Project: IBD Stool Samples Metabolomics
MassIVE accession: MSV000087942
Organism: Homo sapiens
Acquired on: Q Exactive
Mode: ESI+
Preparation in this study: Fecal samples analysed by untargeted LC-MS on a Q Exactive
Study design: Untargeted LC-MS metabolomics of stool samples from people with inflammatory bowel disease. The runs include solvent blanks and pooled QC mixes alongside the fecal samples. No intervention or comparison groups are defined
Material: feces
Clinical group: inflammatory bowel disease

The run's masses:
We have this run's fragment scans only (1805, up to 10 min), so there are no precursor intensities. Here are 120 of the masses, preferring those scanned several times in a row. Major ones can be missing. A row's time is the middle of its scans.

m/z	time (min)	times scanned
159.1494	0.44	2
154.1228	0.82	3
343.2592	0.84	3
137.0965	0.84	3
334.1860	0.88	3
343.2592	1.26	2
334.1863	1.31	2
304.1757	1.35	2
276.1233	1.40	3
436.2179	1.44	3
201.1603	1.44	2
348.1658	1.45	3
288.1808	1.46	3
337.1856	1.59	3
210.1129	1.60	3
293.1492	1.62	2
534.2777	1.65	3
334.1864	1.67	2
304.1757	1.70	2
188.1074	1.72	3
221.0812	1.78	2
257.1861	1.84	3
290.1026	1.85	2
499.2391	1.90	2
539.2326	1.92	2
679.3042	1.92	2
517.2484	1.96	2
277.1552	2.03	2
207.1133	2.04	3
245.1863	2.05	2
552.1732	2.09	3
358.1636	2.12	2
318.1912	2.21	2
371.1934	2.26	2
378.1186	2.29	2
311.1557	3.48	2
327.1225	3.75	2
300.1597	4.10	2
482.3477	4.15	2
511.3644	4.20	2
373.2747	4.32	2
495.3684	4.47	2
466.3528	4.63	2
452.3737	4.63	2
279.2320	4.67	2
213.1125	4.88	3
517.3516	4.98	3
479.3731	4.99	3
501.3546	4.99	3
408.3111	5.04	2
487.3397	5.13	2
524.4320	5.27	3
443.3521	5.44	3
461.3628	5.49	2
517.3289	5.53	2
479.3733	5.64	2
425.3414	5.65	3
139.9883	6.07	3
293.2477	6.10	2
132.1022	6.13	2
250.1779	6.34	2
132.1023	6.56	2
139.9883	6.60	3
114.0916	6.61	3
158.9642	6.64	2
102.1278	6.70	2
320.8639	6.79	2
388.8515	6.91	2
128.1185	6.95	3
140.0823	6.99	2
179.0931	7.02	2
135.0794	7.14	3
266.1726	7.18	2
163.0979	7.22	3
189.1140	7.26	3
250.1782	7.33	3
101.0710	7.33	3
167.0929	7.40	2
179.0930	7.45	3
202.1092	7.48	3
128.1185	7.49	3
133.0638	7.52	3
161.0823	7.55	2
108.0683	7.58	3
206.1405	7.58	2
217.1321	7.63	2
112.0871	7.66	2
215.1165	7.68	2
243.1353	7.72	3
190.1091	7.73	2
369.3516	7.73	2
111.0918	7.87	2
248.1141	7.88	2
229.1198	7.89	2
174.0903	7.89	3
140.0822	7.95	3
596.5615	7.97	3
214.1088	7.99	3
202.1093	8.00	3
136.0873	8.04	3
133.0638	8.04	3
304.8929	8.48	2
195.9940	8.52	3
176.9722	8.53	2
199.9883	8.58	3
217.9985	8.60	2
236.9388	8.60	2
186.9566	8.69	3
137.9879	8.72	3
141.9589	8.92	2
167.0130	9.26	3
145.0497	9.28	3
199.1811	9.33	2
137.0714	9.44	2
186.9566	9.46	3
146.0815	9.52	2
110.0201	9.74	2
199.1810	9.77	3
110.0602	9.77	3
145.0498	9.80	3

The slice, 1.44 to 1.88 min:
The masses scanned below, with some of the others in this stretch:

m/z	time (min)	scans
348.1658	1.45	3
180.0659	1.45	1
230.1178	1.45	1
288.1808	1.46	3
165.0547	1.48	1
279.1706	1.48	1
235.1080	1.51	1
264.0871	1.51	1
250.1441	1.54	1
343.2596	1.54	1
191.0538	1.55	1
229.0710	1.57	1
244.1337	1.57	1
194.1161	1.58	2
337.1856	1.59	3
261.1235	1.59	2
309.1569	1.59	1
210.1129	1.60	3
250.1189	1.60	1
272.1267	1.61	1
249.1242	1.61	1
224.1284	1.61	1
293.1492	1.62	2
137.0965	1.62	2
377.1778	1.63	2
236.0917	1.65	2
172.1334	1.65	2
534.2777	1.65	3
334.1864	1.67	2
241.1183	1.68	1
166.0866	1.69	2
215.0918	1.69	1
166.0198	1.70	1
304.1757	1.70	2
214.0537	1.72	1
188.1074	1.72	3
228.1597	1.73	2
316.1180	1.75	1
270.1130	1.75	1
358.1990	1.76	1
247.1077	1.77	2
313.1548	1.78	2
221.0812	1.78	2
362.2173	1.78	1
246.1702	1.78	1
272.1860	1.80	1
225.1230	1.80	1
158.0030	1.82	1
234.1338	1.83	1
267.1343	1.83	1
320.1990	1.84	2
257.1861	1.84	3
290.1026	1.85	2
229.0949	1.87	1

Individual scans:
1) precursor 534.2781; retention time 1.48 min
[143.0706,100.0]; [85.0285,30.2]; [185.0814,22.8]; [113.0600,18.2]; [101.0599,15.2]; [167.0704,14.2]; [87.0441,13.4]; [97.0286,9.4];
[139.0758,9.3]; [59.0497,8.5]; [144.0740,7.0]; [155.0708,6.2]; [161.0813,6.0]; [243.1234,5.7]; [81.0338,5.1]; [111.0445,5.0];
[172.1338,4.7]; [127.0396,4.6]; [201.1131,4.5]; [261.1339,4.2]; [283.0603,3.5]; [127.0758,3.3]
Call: Tentative composition C21H44NO14+. (p = 0.66).
Peak formulas, by exact mass: 261.1339 C12H21O6+; 243.1234 C12H19O5+; 201.1131 C10H17O4+; 185.0814 C9H13O4+; 172.1338 C9H18NO2+; 167.0704 C9H11O3+; 161.0813 C7H13O4+; 155.0708 C8H11O3+; 143.0706 C7H11O3+; 139.0758 C8H11O2+; 127.0396 C6H7O3+; 113.0600 C6H9O2+; 111.0445 C6H7O2+; 101.0599 C5H9O2+; 97.0286 C5H5O2+; 87.0441 C4H7O2+; 85.0285 C4H5O2+; 81.0338 C5H5O+; 59.0497 C3H7O+

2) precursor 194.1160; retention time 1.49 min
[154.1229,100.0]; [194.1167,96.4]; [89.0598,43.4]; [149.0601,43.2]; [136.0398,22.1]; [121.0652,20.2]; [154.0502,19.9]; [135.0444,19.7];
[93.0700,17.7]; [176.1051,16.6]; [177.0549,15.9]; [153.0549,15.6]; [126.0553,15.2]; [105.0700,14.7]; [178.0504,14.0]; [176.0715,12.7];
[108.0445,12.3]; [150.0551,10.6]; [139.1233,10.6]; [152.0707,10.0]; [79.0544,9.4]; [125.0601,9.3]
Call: Neutral losses: H2O to 176.1051. Fragments with one fitting formula: 154.1229 C9H16NO+, 152.0707 C8H10NO2+, 126.0553 C6H8NO2+, 125.0601 C7H9O2+, 121.0652 C8H9O+, 108.0445 C6H6NO+, 105.0700 C8H9+, 93.0700 C7H9+, 89.0598 C4H9O2+, 79.0544 C6H7+. Commonly read as 89.0598 (polyethylene glycol unit), though other structures fit.

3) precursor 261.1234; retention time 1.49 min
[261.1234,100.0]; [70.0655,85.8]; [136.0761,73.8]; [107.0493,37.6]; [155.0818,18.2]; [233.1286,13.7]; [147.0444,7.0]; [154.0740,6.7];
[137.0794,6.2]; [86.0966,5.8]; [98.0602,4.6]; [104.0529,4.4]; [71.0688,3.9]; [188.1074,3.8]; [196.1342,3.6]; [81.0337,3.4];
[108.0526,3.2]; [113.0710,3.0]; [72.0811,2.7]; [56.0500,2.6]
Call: [M+H]+, C14H16N2O3, O=C1C(Cc2ccc(O)cc2)N=C(O)C2CCCN12, cyclo(tyrosyl-prolyl) [level 2].
Peak formulas, by exact mass: 261.1234 precursor; 233.1286 C13H17N2O2+ (CO lost); 188.1074 C12H14NO+ (C2H3NO2 lost); 155.0818 C7H11N2O2+ from *C1N=C(O)C2CCCN2C1=O; 147.0444 C9H7O2+; 136.0761 C8H10NO+ tyrosine immonium; 113.0710 C5H9N2O+; 107.0493 C7H7O+ hydroxybenzyl; 98.0602 C5H8NO+; 70.0655 C4H8N+ pyrrolinium (proline/pyrrolidine immonium)

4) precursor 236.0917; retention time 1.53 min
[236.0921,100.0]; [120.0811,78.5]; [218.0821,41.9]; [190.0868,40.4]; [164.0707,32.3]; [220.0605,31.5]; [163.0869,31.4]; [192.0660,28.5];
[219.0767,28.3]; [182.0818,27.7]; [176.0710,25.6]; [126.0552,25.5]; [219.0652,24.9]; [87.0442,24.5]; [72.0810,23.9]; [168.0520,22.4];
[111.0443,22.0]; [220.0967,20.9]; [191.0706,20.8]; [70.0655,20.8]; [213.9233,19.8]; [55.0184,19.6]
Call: Likely formula C12H13NO4 ([M+H]+, ion C12H14NO4+). (p = 0.82).
Candidates for C12H13NO4 [M+H]+, with the chance of each: 3-(4-hydroxyphenyl)-2-(prop-2-enoylamino)propanoic acid, C=CC(=O)NC(Cc1ccc(O)cc1)C(=O)O, p=30%; something else, p=70%
Peak formulas, by exact mass: 236.0921 precursor; 220.0605 C11H10NO4+ (CH4 lost); 219.0652 C12H11O4+ (NH3 lost); 218.0821 C12H12NO3+ (H2O lost); 192.0660 C10H10NO3+ (C2H4O lost); 191.0706 C11H11O3+ (CH3NO lost); 190.0868 C11H12NO2+ (CH2O2 lost); 182.0818 C9H12NO3+ (C3H2O lost); 176.0710 C10H10NO2+ (C2H4O2 lost); 164.0707 C9H10NO2+ (C3H4O2 lost); 126.0552 C6H8NO2+; 120.0811 C8H10N+; 111.0443 C6H7O2+; 87.0442 C4H7O2+; 72.0810 C4H10N+; 70.0655 C4H8N+; 55.0184 C3H3O+

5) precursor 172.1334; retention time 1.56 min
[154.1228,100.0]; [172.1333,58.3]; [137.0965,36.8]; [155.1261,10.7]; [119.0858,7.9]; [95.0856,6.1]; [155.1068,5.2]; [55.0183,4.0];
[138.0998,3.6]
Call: Neutral formula C9H17NO2 ([M+H]+); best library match gabapentin, SMILES C1(CN)(CC(=O)O)CCCCC1. Class: Carboxylic acids and derivatives.
Peak formulas, by exact mass: 172.1333 precursor; 155.1068 C9H15O2+ (NH3 lost); 154.1228 C9H16NO+ (H2O lost); 137.0965 C9H13O+ (H2O + NH3 lost); 119.0858 C9H11+ (2 H2O + NH3 lost); 95.0856 C7H11+ (C2H7NO2 lost); 55.0183 C3H3O+

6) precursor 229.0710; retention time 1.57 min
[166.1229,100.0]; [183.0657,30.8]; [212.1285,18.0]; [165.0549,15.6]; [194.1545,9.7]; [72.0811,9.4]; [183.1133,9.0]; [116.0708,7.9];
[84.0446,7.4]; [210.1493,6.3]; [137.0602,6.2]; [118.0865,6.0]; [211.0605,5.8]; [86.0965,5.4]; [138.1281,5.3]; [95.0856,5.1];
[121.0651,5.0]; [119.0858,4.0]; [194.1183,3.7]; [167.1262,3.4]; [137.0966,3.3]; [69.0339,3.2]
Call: Tentative composition C10H13O6+. Some main peaks are unassigned, so the spectrum may be mixed.

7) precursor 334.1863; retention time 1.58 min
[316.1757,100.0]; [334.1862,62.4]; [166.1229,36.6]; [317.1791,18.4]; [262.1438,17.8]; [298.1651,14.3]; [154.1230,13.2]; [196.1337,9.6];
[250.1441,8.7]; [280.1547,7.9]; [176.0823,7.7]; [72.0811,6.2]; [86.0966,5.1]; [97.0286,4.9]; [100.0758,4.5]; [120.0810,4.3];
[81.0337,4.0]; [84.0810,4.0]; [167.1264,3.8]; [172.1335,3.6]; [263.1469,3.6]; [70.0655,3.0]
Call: Likely formula C15H27NO7 ([M+H]+, ion C15H28NO7+). (p = 0.90).
Peak formulas, by exact mass: 334.1862 precursor; 316.1757 C15H26NO6+ (H2O lost); 298.1651 C15H24NO5+ (2 H2O lost); 280.1547 C15H22NO4+ (3 H2O lost); 262.1438 C15H20NO3+; 250.1441 C14H20NO3+; 196.1337 C11H18NO2+; 166.1229 C10H16NO+; 154.1230 C9H16NO+; 120.0810 C8H10N+; 100.0758 C5H10NO+; 97.0286 C5H5O2+; 86.0966 C5H12N+; 84.0810 C5H10N+; 81.0337 C5H5O+; 72.0811 C4H10N+

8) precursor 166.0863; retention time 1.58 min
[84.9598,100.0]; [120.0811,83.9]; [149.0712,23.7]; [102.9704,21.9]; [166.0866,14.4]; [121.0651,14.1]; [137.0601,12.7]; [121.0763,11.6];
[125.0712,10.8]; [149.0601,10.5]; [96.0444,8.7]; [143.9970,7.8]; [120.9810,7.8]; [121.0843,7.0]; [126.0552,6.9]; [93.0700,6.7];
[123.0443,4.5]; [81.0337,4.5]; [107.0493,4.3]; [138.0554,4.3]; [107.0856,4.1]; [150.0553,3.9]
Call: Ion formula C9H12NO2+; adduct and structure open. Some main peaks are unassigned, so the spectrum may be mixed.

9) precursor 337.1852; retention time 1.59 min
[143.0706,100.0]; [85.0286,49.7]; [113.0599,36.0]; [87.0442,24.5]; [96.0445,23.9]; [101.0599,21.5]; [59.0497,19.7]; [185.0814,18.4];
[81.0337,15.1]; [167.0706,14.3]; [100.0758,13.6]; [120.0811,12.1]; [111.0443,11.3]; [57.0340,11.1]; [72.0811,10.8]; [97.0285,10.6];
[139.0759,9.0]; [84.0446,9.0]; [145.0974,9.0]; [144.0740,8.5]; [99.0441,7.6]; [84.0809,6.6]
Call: Fragments with one fitting formula: 167.0706 C9H11O3+, 145.0974 C6H13N2O2+, 143.0706 C7H11O3+, 139.0759 C8H11O2+, 120.0811 C8H10N+, 113.0599 C6H9O2+, 111.0443 C6H7O2+, 101.0599 C5H9O2+, 100.0758 C5H10NO+, 99.0441 C5H7O2+, 97.0285 C5H5O2+, 96.0445 C5H6NO+, 87.0442 C4H7O2+, 85.0286 C4H5O2+, 84.0809 C5H10N+, 84.0446 C4H6NO+, 81.0337 C5H5O+, 72.0811 C4H10N+, 59.0497 C3H7O+, 57.0340 C3H5O+.

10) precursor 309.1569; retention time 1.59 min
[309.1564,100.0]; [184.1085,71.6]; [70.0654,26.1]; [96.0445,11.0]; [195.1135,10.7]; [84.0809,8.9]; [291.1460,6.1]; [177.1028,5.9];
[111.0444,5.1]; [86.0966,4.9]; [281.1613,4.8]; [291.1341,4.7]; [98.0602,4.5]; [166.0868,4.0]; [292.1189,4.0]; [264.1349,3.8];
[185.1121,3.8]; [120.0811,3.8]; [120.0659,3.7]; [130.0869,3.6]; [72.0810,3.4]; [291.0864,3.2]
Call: Tentative composition C14H21N4O4+. (p = 0.58).
Candidates for C14H20N4O4 [M+H]+, with the chance of each: O=C1NCC(=O)N2CCCC2C(=O)NCC(=O)N2CCCC12, p=16%; O=C1CNC(=O)C2CCCN2C(=O)C2CCCN2C(=O)CN1 (in silico), p=8%; something else, p=76%
Peak formulas, by exact mass: 309.1564 precursor; 291.1460 C14H19N4O3+ (H2O lost); 281.1613 C13H21N4O3+ (CO lost); 264.1349 C13H18N3O3+ (CH3NO lost); 195.1135 C10H15N2O2+; 184.1085 C8H14N3O2+; 177.1028 C10H13N2O+; 166.0868 C9H12NO2+; 130.0869 C6H12NO2+; 120.0811 C8H10N+; 120.0659 C4H10NO3+; 111.0444 C6H7O2+; 98.0602 C5H8NO+; 96.0445 C5H6NO+; 86.0966 C5H12N+; 84.0809 C5H10N+; 72.0810 C4H10N+; 70.0654 C4H8N+

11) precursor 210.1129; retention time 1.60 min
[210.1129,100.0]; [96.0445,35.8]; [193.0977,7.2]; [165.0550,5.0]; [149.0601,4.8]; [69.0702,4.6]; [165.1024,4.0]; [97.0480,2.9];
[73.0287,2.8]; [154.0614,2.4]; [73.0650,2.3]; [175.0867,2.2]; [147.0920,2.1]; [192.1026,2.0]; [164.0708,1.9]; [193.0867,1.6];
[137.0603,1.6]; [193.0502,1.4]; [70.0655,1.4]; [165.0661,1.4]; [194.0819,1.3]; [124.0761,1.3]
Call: Tentative composition C11H16NO3+. (p = 0.68).
Candidates for C11H15NO3 [M+H]+, with the chance of each: 6-(4-oxo-1-pyridinyl)hexanoic acid, O=C(O)CCCCCn1ccc(=O)cc1, p=11%; 2-(3-hydroxypyridin-1-ium-1-yl)-4-methylpentanoate, CC(C)CC(C(=O)[O-])[n+]1cccc(O)c1, p=9%; something else, p=80%
Peak formulas, by exact mass: 210.1129 precursor; 193.0867 C11H13O3+ (NH3 lost); 192.1026 C11H14NO2+ (H2O lost); 165.0550 C9H9O3+ (C2H7N lost); 164.0708 C9H10NO2+ (C2H6O lost); 149.0601 C9H9O2+ (C2H7NO lost); 137.0603 C8H9O2+ (C3H7NO lost); 96.0445 C5H6NO+; 73.0650 C4H9O+; 73.0287 C3H5O2+; 69.0702 C5H9+

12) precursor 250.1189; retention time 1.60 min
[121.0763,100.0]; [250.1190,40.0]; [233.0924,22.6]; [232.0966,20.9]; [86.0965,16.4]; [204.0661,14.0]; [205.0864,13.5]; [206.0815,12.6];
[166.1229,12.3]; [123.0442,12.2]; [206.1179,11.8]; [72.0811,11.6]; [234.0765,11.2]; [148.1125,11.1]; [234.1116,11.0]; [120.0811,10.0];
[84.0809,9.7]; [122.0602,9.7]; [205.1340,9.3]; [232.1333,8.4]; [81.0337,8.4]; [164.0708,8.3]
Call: Tentative composition C12H16N3O3+. (p = 0.76).
Peak formulas, by exact mass: 250.1190 precursor; 233.0924 C12H13N2O3+ (NH3 lost); 206.0815 C11H12NO3+ (CH4N2 lost); 204.0661 C11H10NO3+ (CH6N2 lost); 166.1229 C10H16NO+ (C2N2O2 lost); 164.0708 C9H10NO2+ (C3H6N2O lost); 148.1125 C10H14N+; 123.0442 C7H7O2+; 122.0602 C7H8NO+; 121.0763 C7H9N2+; 120.0811 C8H10N+; 86.0965 C5H12N+; 84.0809 C5H10N+; 81.0337 C5H5O+; 72.0811 C4H10N+

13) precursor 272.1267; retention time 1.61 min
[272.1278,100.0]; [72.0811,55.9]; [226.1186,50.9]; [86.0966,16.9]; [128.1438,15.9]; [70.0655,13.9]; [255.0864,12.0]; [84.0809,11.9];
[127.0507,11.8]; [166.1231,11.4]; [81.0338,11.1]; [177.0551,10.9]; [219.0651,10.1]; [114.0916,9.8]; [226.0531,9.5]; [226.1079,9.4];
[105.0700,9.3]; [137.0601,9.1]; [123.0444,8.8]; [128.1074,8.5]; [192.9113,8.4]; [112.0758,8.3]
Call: Fragments with one fitting formula: 166.1231 C10H16NO+, 137.0601 C8H9O2+, 128.1438 C8H18N+, 128.1074 C7H14NO+, 123.0444 C7H7O2+, 114.0916 C6H12NO+, 112.0758 C6H10NO+, 105.0700 C8H9+, 86.0966 C5H12N+, 84.0809 C5H10N+, 81.0338 C5H5O+, 72.0811 C4H10N+, 70.0655 C4H8N+. Commonly read as 86.0966 (leucine or isoleucine immonium), 84.0809 (lysine or pipecolate immonium), 70.0655 (proline immonium), though other structures fit.

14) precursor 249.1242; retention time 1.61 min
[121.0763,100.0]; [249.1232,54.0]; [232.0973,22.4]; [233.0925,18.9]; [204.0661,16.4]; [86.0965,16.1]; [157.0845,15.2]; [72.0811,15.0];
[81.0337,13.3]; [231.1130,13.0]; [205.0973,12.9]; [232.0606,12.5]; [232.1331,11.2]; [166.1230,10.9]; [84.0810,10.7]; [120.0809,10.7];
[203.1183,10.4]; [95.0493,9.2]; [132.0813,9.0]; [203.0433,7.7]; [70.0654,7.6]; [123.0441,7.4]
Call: Tentative composition C13H17N2O3+. This scan alone may not settle the call. (p = 0.53).
Peak formulas, by exact mass: 249.1232 precursor; 233.0925 C12H13N2O3+ (CH4 lost); 232.0973 C13H14NO3+ (NH3 lost); 231.1130 C13H15N2O2+ (H2O lost); 205.0973 C11H13N2O2+ (C2H4O lost); 204.0661 C11H10NO3+ (C2H7N lost); 203.1183 C12H15N2O+ (CH2O2 lost); 166.1230 C10H16NO+ (C3HNO2 lost); 132.0813 C9H10N+; 123.0441 C7H7O2+; 121.0763 C7H9N2+; 120.0809 C8H10N+; 95.0493 C6H7O+; 86.0965 C5H12N+; 84.0810 C5H10N+; 81.0337 C5H5O+; 72.0811 C4H10N+; 70.0654 C4H8N+

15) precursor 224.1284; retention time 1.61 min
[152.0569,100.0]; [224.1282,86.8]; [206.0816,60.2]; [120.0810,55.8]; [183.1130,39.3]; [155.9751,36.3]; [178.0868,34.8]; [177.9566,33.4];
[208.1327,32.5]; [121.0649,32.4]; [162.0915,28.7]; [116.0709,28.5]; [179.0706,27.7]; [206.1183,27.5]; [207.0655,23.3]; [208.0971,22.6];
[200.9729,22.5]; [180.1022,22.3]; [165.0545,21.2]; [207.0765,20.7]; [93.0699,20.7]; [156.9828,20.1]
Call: Tentative composition C12H18NO3+.

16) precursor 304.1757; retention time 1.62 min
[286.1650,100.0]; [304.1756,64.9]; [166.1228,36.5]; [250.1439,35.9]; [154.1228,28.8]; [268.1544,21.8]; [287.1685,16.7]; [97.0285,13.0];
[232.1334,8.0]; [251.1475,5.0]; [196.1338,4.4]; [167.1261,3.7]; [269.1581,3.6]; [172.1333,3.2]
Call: Ion formula C14H26NO6+; adduct and structure open. (p = 1.00).
Peak formulas, by exact mass: 304.1756 precursor; 286.1650 C14H24NO5+ (H2O lost); 268.1544 C14H22NO4+ (2 H2O lost); 250.1439 C14H20NO3+ (3 H2O lost); 232.1334 C14H18NO2+; 196.1338 C11H18NO2+; 166.1228 C10H16NO+; 154.1228 C9H16NO+; 97.0285 C5H5O2+

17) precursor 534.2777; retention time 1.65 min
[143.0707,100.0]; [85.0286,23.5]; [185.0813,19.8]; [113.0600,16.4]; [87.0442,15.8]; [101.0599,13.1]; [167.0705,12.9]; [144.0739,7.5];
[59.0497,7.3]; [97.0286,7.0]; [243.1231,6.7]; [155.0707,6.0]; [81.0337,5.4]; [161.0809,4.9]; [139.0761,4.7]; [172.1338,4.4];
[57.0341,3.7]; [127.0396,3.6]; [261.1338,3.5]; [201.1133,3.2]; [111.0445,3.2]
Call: Tentative composition C21H44NO14+. (p = 0.66).
Peak formulas, by exact mass: 243.1231 C12H19O5+; 185.0813 C9H13O4+; 172.1338 C9H18NO2+; 167.0705 C9H11O3+; 161.0809 C7H13O4+; 155.0707 C8H11O3+; 143.0707 C7H11O3+; 139.0761 C8H11O2+; 113.0600 C6H9O2+; 101.0599 C5H9O2+; 97.0286 C5H5O2+; 87.0442 C4H7O2+; 85.0286 C4H5O2+; 81.0337 C5H5O+; 59.0497 C3H7O+

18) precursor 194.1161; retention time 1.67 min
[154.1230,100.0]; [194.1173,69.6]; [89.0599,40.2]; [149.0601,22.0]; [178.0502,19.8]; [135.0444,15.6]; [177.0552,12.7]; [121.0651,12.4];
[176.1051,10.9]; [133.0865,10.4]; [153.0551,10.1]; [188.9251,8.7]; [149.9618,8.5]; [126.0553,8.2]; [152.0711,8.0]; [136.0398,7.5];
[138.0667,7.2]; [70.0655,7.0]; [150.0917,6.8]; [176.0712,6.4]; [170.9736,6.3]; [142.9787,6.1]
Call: Neutral losses: H2O to 176.1051. Fragments with one fitting formula: 154.1230 C9H16NO+, 152.0711 C8H10NO2+, 150.0917 C9H12NO+, 138.0667 C6H8N3O+, 133.0865 C6H13O3+, 126.0553 C6H8NO2+, 121.0651 C8H9O+, 89.0599 C4H9O2+, 70.0655 C4H8N+. Commonly read as 89.0599 (polyethylene glycol unit), though other structures fit.

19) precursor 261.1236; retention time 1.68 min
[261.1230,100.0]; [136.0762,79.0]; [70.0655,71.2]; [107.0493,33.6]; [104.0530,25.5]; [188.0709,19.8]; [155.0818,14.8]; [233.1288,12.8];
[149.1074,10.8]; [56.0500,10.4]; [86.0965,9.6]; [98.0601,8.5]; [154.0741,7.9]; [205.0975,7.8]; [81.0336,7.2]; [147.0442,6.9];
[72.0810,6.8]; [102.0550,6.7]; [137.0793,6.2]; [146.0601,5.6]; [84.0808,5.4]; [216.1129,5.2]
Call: [M+H]+ of C14H16N2O3. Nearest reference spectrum cyclo(tyrosyl-prolyl), O=C1C(Cc2ccc(O)cc2)N=C(O)C2CCCN12; the fit is partial, so an isomer is as likely. Compound class: Carboxylic acids and derivatives.
Peak formulas, by exact mass: 261.1230 precursor; 233.1288 C13H17N2O2+ (CO lost); 155.0818 C7H11N2O2+; 154.0741 C7H10N2O2+•; 147.0442 C9H7O2+; 136.0762 C8H10NO+; 107.0493 C7H7O+; 98.0601 C5H8NO+; 70.0655 C4H8N+

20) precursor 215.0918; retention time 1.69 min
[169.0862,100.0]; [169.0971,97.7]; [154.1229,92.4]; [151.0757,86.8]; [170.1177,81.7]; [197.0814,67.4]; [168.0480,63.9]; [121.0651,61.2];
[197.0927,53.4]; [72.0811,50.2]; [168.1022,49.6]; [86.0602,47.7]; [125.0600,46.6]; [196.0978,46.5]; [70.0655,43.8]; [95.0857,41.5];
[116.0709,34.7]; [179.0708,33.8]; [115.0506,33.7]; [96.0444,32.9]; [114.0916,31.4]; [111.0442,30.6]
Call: Neutral losses: H2O to 197.0814, 2 H2O to 179.0708, CH2O2 to 169.0862, CH2O2 + H2O to 151.0757. Fragments with one fitting formula: 169.0971 C8H13N2O2+, 151.0757 C9H11O2+, 125.0600 C7H9O2+, 121.0651 C8H9O+, 111.0442 C6H7O2+, 96.0444 C5H6NO+, 95.0857 C7H11+, 86.0602 C4H8NO+, 72.0811 C4H10N+, 70.0655 C4H8N+. Commonly read as 70.0655 (proline immonium), though other structures fit.

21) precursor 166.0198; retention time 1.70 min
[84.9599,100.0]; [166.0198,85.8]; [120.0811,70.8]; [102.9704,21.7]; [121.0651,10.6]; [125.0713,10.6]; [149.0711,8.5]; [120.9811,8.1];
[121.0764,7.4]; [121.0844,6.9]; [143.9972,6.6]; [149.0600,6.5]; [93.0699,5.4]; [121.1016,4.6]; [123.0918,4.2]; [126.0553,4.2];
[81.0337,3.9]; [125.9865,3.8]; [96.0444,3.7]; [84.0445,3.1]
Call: Reads as inorganic or metal-containing ion. (p = 0.80)

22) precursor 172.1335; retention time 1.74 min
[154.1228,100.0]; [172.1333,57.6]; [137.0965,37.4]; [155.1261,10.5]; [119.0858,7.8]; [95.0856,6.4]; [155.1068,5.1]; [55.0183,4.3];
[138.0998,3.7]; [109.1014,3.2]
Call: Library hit: gabapentin; C9H17NO2; [M+H]+; NCC1(CC(=O)O)CCCCC1. Class: Organic acids and derivatives / Carboxylic acids and derivatives.
Peak formulas, by exact mass: 172.1333 precursor; 155.1068 C9H15O2+ (NH3 lost); 154.1228 C9H16NO+ (H2O lost); 137.0965 C9H13O+ (H2O + NH3 lost); 119.0858 C9H11+ (2 H2O + NH3 lost); 109.1014 C8H13+ (CH5NO2 lost); 95.0856 C7H11+ (C2H7NO2 lost); 55.0183 C3H3O+

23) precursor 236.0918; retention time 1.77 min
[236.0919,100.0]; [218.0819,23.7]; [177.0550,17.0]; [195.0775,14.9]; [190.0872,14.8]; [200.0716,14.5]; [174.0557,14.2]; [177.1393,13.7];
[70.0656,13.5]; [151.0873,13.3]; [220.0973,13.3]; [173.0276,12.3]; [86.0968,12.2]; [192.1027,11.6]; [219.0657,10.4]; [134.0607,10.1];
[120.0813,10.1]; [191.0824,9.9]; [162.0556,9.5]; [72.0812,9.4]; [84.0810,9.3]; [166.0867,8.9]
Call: Likely formula C12H13NO4 ([M+H]+, ion C12H14NO4+). (p = 0.82).
Peak formulas, by exact mass: 236.0919 precursor; 219.0657 C12H11O4+ (NH3 lost); 218.0819 C12H12NO3+ (H2O lost); 200.0716 C12H10NO2+ (2 H2O lost); 192.1027 C11H14NO2+ (CO2 lost); 190.0872 C11H12NO2+ (CH2O2 lost); 177.0550 C10H9O3+ (C2H5NO lost); 174.0557 C10H8NO2+ (C2H6O2 lost); 166.0867 C9H12NO2+ (C3H2O2 lost); 162.0556 C9H8NO2+ (C3H6O2 lost); 134.0607 C8H8NO+; 120.0813 C8H10N+; 84.0810 C5H10N+; 72.0812 C4H10N+; 70.0656 C4H8N+

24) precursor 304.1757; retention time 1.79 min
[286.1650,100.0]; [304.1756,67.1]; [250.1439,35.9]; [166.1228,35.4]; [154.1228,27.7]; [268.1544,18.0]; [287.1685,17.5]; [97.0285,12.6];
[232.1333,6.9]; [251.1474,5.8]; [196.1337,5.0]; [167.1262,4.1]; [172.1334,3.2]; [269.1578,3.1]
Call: Ion formula C14H26NO6+; adduct and structure open. (p = 1.00).
Peak formulas, by exact mass: 304.1756 precursor; 286.1650 C14H24NO5+ (H2O lost); 268.1544 C14H22NO4+ (2 H2O lost); 250.1439 C14H20NO3+ (3 H2O lost); 232.1333 C14H18NO2+; 196.1337 C11H18NO2+; 166.1228 C10H16NO+; 154.1228 C9H16NO+; 97.0285 C5H5O2+

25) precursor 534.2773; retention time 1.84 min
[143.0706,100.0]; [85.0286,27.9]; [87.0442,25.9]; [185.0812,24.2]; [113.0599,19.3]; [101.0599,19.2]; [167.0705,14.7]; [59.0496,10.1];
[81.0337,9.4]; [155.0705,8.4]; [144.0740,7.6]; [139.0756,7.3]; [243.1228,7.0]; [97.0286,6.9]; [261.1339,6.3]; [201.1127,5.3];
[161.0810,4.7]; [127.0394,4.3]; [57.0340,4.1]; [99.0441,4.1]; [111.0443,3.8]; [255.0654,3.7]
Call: Tentative composition C21H44NO14+. (p = 0.66).
Peak formulas, by exact mass: 261.1339 C12H21O6+; 243.1228 C12H19O5+; 201.1127 C10H17O4+; 185.0812 C9H13O4+; 167.0705 C9H11O3+; 161.0810 C7H13O4+; 155.0705 C8H11O3+; 143.0706 C7H11O3+; 139.0756 C8H11O2+; 127.0394 C6H7O3+; 113.0599 C6H9O2+; 101.0599 C5H9O2+; 99.0441 C5H7O2+; 97.0286 C5H5O2+; 87.0442 C4H7O2+; 85.0286 C4H5O2+; 81.0337 C5H5O+; 59.0496 C3H7O+; 57.0340 C3H5O+

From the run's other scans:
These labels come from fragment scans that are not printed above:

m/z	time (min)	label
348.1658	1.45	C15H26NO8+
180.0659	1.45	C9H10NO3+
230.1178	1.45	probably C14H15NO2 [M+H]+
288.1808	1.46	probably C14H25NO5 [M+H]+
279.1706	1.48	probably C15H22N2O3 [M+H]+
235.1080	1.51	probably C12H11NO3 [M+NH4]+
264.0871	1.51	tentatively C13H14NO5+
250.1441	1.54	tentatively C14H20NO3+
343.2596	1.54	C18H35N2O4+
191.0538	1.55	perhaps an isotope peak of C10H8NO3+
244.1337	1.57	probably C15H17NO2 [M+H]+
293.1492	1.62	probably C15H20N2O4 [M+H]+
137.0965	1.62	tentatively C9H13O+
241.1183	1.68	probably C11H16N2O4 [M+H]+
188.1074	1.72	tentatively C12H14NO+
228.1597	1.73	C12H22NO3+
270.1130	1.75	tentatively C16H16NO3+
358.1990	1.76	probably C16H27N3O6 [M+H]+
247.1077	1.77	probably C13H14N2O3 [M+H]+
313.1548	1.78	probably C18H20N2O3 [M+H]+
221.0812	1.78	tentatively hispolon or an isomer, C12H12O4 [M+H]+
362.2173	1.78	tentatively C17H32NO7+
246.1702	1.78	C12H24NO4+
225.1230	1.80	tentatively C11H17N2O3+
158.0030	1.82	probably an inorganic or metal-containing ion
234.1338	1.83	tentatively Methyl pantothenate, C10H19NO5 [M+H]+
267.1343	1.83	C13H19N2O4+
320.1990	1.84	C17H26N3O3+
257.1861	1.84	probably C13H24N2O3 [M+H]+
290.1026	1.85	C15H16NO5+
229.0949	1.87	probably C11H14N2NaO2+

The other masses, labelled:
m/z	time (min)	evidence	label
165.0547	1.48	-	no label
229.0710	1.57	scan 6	tentatively C10H13O6+ (the spectrum may be mixed)
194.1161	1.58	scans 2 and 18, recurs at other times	no label (perhaps background, or a peak's tail)
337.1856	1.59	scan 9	no label
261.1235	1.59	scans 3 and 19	putatively cyclo(tyrosyl-prolyl), C14H16N2O3 [M+H]+
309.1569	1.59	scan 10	tentatively C14H21N4O4+
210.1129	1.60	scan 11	tentatively C11H16NO3+
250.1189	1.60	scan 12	tentatively C12H16N3O3+
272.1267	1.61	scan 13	no label
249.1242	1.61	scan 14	tentatively C13H17N2O3+
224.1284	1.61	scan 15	tentatively C12H18NO3+
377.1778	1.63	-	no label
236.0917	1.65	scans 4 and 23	probably C12H13NO4 [M+H]+
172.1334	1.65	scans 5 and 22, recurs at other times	putatively gabapentin, C9H17NO2 [M+H]+ (perhaps background, or a peak's tail)
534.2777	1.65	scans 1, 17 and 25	tentatively C21H44NO14+
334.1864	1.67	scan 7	probably C15H27NO7 [M+H]+
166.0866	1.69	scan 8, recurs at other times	probably C9H12NO2+ (the spectrum may be mixed) (perhaps background, or a peak's tail)
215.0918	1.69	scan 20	no label
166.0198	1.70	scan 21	probably an inorganic or metal-containing ion
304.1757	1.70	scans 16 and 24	C14H26NO6+
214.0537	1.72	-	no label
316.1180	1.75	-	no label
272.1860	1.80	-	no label